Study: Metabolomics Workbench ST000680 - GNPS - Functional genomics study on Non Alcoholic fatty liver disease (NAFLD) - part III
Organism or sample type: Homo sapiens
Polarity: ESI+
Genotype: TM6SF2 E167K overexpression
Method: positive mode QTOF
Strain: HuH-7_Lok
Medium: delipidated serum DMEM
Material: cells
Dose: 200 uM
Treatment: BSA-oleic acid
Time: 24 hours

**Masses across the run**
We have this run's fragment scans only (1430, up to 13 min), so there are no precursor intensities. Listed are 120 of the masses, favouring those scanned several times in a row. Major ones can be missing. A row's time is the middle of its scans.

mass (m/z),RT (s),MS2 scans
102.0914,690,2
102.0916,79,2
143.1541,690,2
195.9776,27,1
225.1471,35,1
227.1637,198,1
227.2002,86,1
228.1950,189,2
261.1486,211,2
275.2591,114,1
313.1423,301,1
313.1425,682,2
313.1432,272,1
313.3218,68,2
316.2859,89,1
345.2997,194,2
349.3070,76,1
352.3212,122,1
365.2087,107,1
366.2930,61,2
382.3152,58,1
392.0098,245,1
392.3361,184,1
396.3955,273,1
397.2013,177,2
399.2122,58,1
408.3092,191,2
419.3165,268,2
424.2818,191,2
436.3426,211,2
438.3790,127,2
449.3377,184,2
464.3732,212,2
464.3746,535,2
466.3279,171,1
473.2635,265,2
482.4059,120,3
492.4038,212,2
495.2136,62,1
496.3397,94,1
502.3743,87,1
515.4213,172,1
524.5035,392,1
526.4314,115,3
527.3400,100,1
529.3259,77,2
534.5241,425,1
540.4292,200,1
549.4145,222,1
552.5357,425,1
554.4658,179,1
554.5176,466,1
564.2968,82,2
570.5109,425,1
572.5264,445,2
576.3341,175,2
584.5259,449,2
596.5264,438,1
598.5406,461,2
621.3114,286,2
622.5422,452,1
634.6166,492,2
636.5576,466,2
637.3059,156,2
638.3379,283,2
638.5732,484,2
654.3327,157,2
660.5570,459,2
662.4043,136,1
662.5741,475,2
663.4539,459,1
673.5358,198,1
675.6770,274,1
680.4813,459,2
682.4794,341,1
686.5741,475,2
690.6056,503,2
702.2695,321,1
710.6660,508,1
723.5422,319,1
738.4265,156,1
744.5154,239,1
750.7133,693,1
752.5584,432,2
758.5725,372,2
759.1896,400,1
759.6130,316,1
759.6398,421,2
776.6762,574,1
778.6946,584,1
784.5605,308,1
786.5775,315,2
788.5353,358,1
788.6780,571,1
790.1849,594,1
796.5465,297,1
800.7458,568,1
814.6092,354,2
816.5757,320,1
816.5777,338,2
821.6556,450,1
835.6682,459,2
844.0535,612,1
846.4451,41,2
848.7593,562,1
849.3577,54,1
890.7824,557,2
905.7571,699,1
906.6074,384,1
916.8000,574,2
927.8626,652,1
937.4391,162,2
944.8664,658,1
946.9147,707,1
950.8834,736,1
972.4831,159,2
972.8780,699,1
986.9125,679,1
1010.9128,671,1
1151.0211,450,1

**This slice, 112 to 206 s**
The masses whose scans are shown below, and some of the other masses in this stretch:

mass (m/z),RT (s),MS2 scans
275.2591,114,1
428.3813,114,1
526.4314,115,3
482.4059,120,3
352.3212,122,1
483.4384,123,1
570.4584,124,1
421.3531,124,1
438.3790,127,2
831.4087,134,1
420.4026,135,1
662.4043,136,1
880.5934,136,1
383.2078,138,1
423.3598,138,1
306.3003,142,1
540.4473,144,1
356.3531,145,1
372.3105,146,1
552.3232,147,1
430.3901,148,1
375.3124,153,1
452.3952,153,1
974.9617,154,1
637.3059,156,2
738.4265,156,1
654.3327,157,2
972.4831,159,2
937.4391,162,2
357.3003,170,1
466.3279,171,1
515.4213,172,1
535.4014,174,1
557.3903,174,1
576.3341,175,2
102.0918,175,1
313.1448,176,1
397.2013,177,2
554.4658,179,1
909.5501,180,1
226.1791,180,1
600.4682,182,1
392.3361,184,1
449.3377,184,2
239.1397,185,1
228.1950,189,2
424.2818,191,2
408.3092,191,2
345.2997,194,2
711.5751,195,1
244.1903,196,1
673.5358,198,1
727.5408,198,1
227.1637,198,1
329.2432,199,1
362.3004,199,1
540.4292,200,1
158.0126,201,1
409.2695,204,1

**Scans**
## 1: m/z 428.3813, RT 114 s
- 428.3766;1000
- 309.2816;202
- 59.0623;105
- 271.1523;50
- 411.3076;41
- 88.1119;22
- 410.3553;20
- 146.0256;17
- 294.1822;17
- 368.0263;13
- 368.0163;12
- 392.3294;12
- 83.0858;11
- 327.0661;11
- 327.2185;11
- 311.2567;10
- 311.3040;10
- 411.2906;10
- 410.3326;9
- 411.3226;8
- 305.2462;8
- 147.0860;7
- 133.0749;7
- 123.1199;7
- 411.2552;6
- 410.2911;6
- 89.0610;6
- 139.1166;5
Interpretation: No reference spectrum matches. No formula scored well. By mass alone: 88.1119 C5H14N+, 83.0858 C6H11+.

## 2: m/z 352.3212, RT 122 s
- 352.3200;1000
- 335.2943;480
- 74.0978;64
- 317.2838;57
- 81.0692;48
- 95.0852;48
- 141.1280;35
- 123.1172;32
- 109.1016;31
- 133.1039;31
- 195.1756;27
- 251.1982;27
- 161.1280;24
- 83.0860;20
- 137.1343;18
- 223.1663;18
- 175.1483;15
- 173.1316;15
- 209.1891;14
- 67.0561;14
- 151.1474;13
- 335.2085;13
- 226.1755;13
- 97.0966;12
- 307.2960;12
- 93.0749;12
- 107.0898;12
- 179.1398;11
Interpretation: The ion is C22H42NO2+.
Peak assignments:
  81.0692 C6H9+
  83.0860 C6H11+
  95.0852 C7H11+
  109.1016 C8H13+
  123.1172 C9H15+
  141.1280 C9H17O+
  195.1756 C13H23O+
  317.2838 C22H37O+
  335.2943 C22H39O2+
  352.3200 C22H42NO2+ (precursor)

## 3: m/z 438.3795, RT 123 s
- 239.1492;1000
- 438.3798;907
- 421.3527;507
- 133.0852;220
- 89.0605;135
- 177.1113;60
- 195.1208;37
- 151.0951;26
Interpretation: Likely formula C23H48O6 ([M+NH4]+, ion C23H52NO6+).
Chance of each structure for C23H48O6 [M+NH4]+:
  0.20 2-[2-[2-[2-(2-tridecoxyethoxy)ethoxy]ethoxy]ethoxy]ethanol, CCCCCCCCCCCCCOCCOCCOCCOCCOCCO
  0.08 CCCCCCCCCCCC(C)OCCOCCOCCOCCOCCO (in silico)
  0.03 CC(C)CC(C)CCCC(C)CCOCCOCCOCCOCCOCCO
  0.69 not listed
Peak assignments:
  239.1492 C10H23O6+
  421.3527 C23H49O6+
  438.3798 C23H52NO6+ (precursor)

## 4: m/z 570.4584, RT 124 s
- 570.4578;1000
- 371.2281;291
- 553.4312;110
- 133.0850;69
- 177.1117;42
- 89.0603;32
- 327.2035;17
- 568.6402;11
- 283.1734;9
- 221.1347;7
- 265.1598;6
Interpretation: Likely formula C29H60O9 ([M+NH4]+, ion C29H64NO9+).
Chance of each structure for C29H60O9 [M+NH4]+:
  0.23 CCCCCCCCCCCC(C)OCCOCCOCCOCCOCCOCCOCCOCCO
  0.06 CCCCCCCCCCCCCOCCOCCOCCOCCOCCOCCOCCOCCO
  0.03 CCCCCCC(CCCCCC)OCCOCCOCCOCCOCCOCCOCCOCCO (in silico)
  0.68 not listed
Peak assignments:
  89.0603 C4H9O2+
  133.0850 C6H13O3+
  177.1117 C8H17O4+
  371.2281 C16H35O9+
  553.4312 C29H61O9+
  570.4578 C29H64NO9+ (precursor)

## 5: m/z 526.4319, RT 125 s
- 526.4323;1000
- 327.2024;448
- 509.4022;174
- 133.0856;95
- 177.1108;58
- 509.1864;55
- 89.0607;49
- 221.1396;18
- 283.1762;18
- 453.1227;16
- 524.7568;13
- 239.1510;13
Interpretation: Likely formula C27H56O8 ([M+NH4]+, ion C27H60NO8+).
Peak assignments:
  327.2024 C14H31O8+
  509.4022 C27H57O8+
  526.4323 C27H60NO8+ (precursor)

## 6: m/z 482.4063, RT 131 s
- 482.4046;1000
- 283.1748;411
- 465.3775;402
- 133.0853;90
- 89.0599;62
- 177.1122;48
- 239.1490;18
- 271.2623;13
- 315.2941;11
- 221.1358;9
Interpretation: Likely formula C25H52O7 ([M+NH4]+, ion C25H56NO7+).
Chance of each structure for C25H52O7 [M+NH4]+:
  0.22 CCCCCCCCCCCCCOCCOCCOCCOCCOCCOCCO
  0.10 CCCCCCCCCCCC(C)OCCOCCOCCOCCOCCOCCO (in silico)
  0.68 not listed
Peak assignments:
  239.1490 C10H23O6+
  283.1748 C12H27O7+
  465.3775 C25H53O7+
  482.4046 C25H56NO7+ (precursor)

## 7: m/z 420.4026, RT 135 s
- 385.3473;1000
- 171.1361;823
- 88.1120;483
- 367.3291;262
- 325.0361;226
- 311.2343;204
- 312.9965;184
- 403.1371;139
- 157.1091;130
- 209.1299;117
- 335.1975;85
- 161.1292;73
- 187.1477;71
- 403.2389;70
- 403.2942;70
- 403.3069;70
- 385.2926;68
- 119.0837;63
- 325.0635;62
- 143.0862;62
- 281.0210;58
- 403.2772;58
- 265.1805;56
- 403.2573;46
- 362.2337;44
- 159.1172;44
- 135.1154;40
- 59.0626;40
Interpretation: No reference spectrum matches. No formula scored well. By mass alone: 143.0862 C11H11+, 88.1120 C5H14N+.

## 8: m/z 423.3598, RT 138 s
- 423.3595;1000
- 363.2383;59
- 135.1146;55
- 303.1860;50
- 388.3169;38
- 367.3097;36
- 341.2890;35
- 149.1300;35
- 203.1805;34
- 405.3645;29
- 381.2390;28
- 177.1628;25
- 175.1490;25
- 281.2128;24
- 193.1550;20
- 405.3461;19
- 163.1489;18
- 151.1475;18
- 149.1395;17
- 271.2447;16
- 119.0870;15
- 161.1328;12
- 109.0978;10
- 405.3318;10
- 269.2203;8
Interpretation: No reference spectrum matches. No formula scored well. By mass alone: 163.1489 C12H19+, 161.1328 C12H17+, 151.1475 C11H19+, 149.1395 C5H17N4O+.

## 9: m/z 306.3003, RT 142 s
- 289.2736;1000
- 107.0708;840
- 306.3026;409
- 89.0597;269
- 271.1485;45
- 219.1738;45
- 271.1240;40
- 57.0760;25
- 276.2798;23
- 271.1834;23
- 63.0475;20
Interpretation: Likely formula C17H36O3 ([M+NH4]+, ion C17H40NO3+).
Chance of each structure for C17H36O3 [M+NH4]+:
  0.44 2-(2-tridecoxyethoxy)ethanol, CCCCCCCCCCCCCOCCOCCO
  0.03 2-[2-(11-methyldodecoxy)ethoxy]ethanol, CC(C)CCCCCCCCCCOCCOCCO
  0.53 not listed
Peak assignments:
  107.0708 C4H11O3+
  289.2736 C17H37O3+
  306.3026 C17H40NO3+ (precursor)

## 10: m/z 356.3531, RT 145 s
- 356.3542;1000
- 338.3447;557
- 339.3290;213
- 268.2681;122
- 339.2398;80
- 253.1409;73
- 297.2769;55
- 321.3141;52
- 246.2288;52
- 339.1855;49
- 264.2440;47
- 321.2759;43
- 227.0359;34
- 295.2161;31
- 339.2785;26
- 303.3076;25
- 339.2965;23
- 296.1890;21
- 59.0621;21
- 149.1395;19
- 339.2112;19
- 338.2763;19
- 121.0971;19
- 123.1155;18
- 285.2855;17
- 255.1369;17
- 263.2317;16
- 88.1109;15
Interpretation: The ion is C22H46NO2+.

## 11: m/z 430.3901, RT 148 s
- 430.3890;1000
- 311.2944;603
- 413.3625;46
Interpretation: The ion is C25H52NO4+.
Peak assignments:
  311.2944 C20H39O2+
  413.3625 C25H49O4+
  430.3890 C25H52NO4+ (precursor)

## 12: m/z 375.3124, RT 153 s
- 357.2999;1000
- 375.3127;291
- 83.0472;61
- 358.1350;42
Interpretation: Likely formula C21H42O5 ([M+H]+, ion C21H43O5+).
Chance of each structure for C21H42O5 [M+H]+:
  0.20 [3-hydroxy-2,2-bis(hydroxymethyl)propyl] hexadecanoate, CCCCCCCCCCCCCCCC(=O)OCC(CO)(CO)CO
  0.80 not listed
Peak assignments:
  357.2999 C21H41O4+
  375.3127 C21H43O5+ (precursor)

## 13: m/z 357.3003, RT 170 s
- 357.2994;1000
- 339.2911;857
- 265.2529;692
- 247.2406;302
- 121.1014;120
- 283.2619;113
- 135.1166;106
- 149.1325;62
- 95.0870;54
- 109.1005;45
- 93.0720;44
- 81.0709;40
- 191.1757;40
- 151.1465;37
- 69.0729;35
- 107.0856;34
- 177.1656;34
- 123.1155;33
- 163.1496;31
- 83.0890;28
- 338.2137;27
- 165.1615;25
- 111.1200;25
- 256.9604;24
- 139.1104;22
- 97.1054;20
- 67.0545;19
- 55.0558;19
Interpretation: Lipid MG 18:1 (C21H40O4, [M+H]+), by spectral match. Double-bond position and branching are not determined.
Peak assignments:
  81.0709 C6H9+
  107.0856 C8H11+
  109.1005 C8H13+
  121.1014 C9H13+
  135.1166 C10H15+
  149.1325 C11H17+
  265.2529 C18H33O+
  283.2619 C18H35O2+
  339.2911 C21H39O3+
  357.2994 C21H41O4+ (precursor)

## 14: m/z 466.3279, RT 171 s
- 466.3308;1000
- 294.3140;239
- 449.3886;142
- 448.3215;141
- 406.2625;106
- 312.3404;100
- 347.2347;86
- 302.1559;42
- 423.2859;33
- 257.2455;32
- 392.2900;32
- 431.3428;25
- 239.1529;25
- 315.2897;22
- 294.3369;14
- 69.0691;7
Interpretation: Tentative composition C23H49NO6P+. This scan alone may not settle the call.

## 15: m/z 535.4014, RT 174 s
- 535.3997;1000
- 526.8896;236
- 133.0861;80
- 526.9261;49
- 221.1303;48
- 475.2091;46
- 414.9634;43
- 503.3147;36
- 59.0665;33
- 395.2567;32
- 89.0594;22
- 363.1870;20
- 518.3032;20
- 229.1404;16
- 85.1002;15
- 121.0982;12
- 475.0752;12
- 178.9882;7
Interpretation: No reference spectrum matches. No formula scored well. By mass alone: 133.0861 C6H13O3+, 89.0594 C4H9O2+. Often a marker: 133.0861 (polyethylene glycol unit); isomers are possible.

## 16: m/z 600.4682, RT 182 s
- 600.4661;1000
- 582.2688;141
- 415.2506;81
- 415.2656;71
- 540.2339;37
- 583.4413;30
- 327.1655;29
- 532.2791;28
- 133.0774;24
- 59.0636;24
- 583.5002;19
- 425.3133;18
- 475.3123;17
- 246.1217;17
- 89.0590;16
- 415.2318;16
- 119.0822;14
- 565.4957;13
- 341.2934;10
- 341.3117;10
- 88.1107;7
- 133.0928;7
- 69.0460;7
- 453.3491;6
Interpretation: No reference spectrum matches. No formula scored well. Precursor loses NH3 to 583.4413. By mass alone: 89.0590 C4H9O2+.

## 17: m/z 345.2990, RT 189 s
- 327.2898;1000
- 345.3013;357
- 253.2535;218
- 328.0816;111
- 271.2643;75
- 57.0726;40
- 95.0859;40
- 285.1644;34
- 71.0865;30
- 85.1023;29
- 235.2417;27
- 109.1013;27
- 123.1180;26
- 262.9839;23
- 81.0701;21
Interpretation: A weak lead: MG 17:0, C20H40O4, [M+H]+.
Peak assignments:
  95.0859 C7H11+
  253.2535 C17H33O+
  271.2643 C17H35O2+
  327.2898 C20H39O3+
  345.3013 C20H41O4+ (precursor)

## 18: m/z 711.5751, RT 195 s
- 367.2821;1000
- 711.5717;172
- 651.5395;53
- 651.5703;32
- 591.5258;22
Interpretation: Comes out with scan 17, and together they fit one molecule, C20H40O4, as [M+H]+ there and [2M+Na]+ here. A weak lead: MG 17:0, C20H40O4, [2M+Na]+. This ion alone may not settle the call.
Peak assignments:
  367.2821 C20H40NaO4+
  711.5717 C40H80NaO8+ (precursor)

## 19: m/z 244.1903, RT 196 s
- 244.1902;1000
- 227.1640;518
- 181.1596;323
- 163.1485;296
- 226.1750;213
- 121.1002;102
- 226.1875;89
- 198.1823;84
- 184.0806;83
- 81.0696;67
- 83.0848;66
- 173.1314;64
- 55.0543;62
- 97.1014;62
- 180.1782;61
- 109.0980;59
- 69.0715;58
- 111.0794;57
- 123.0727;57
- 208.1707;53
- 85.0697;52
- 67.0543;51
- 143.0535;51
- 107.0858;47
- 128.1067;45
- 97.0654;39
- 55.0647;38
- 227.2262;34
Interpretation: The ion is C13H26NO3+. This ion alone may not settle the call.
Peak assignments:
  55.0543 C4H7+
  67.0543 C5H7+
  81.0696 C6H9+
  83.0848 C6H11+
  97.0654 C6H9O+
  97.1014 C7H13+
  107.0858 C8H11+
  121.1002 C9H13+
  128.1067 C7H14NO+
  163.1485 C12H19+
  181.1596 C12H21O+
  208.1707 C13H22NO+
  227.1640 C13H23O3+
  244.1902 C13H26NO3+ (precursor)

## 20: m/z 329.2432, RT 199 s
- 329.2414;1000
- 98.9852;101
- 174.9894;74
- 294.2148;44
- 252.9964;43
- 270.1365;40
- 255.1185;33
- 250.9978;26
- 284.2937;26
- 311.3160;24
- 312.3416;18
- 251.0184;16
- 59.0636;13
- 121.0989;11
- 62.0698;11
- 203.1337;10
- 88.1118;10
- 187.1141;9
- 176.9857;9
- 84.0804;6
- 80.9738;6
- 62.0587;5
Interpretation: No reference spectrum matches. No formula scored well. By mass alone: 88.1118 C5H14N+, 84.0804 C5H10N+.

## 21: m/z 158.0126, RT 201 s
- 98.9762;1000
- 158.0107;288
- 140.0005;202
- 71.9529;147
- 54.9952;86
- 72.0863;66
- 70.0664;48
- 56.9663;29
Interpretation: Likely inorganic or metal-containing ion.

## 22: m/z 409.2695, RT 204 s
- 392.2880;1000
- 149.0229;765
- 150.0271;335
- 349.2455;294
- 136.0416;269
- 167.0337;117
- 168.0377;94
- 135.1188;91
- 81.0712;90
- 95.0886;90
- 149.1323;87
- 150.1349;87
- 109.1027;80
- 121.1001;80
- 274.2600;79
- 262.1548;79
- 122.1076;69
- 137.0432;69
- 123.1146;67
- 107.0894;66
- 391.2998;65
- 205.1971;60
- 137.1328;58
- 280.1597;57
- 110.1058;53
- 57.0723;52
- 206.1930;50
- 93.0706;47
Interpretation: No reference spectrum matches. No formula scored well. By mass alone: 149.1323 C11H17+, 137.1328 C10H17+.

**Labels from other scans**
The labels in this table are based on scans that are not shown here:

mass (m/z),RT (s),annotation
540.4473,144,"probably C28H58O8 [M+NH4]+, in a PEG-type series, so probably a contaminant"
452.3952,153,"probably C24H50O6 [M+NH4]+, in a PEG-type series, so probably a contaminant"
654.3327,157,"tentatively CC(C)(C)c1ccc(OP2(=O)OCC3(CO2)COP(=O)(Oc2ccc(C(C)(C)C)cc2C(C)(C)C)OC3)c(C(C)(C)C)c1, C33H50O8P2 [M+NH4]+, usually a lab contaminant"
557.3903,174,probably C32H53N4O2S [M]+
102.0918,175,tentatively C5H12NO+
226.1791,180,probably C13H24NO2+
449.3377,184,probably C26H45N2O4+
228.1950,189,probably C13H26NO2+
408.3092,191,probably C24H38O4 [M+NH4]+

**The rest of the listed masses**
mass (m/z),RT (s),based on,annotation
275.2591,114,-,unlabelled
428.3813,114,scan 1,unlabelled
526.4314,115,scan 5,"probably C27H56O8 [M+NH4]+, in a PEG-type series, so probably a contaminant"
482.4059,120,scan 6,"probably C25H52O7 [M+NH4]+, in a PEG-type series, so probably a contaminant"
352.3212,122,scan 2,C22H42NO2+
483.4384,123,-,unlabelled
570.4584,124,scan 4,"probably C29H60O9 [M+NH4]+, in a PEG-type series, so probably a contaminant"
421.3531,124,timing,"probably [M+H]+ of the molecule that gives 438.3790 (C23H48O6), in a PEG-type series, so probably a contaminant"
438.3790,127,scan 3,"probably C23H48O6 [M+NH4]+, in a PEG-type series, so probably a contaminant"
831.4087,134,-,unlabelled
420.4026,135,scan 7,unlabelled
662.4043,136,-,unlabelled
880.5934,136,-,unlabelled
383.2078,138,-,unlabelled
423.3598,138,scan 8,unlabelled
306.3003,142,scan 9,"probably C17H36O3 [M+NH4]+, in a PEG-type series, so probably a contaminant"
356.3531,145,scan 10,probably C22H46NO2+
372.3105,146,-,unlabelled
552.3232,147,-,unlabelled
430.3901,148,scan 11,C25H52NO4+
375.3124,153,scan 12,probably C21H42O5 [M+H]+
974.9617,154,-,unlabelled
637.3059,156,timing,"probably [M+H]+ of the molecule that gives 654.3327 (C33H50O8P2), usually a lab contaminant"
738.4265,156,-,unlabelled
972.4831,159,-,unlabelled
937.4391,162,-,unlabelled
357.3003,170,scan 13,"putatively MG 18:1, C21H40O4 [M+H]+"
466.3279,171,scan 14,tentatively C23H49NO6P+
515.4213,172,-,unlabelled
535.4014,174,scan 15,unlabelled
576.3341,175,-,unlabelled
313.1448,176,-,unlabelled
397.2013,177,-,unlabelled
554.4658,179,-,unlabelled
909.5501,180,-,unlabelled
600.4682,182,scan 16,unlabelled
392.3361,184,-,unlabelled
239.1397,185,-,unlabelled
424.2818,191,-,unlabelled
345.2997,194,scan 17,"tentatively MG 17:0, C20H40O4 [M+H]+"
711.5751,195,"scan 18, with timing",probably [2M+Na]+ of the molecule that gives 345.2997 (tentatively MG 17:0)
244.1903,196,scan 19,probably C13H26NO3+
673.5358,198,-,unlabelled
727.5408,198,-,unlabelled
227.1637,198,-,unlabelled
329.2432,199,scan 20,unlabelled
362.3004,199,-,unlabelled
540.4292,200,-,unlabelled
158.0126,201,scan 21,probably an inorganic or metal-containing ion
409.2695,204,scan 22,unlabelled

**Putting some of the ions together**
- At 127 s, 2 masses probably come from one molecule, C23H48O6, in a PEG-type series, so probably a contaminant: 438.3790 [M+NH4]+ and 421.3531 [M+H]+.
- At 157 s, 2 masses probably come from one molecule, tentatively CC(C)(C)c1ccc(OP2(=O)OCC3(CO2)COP(=O)(Oc2ccc(C(C)(C)C)cc2C(C)(C)C)OC3)c(C(C)(C)C)c1 (C33H50O8P2), usually a lab contaminant: 654.3327 [M+NH4]+ and 637.3059 [M+H]+.
- At 194 s, 2 masses probably come from one molecule, tentatively MG 17:0 (C20H40O4): 345.2997 [M+H]+ and 711.5751 [2M+Na]+.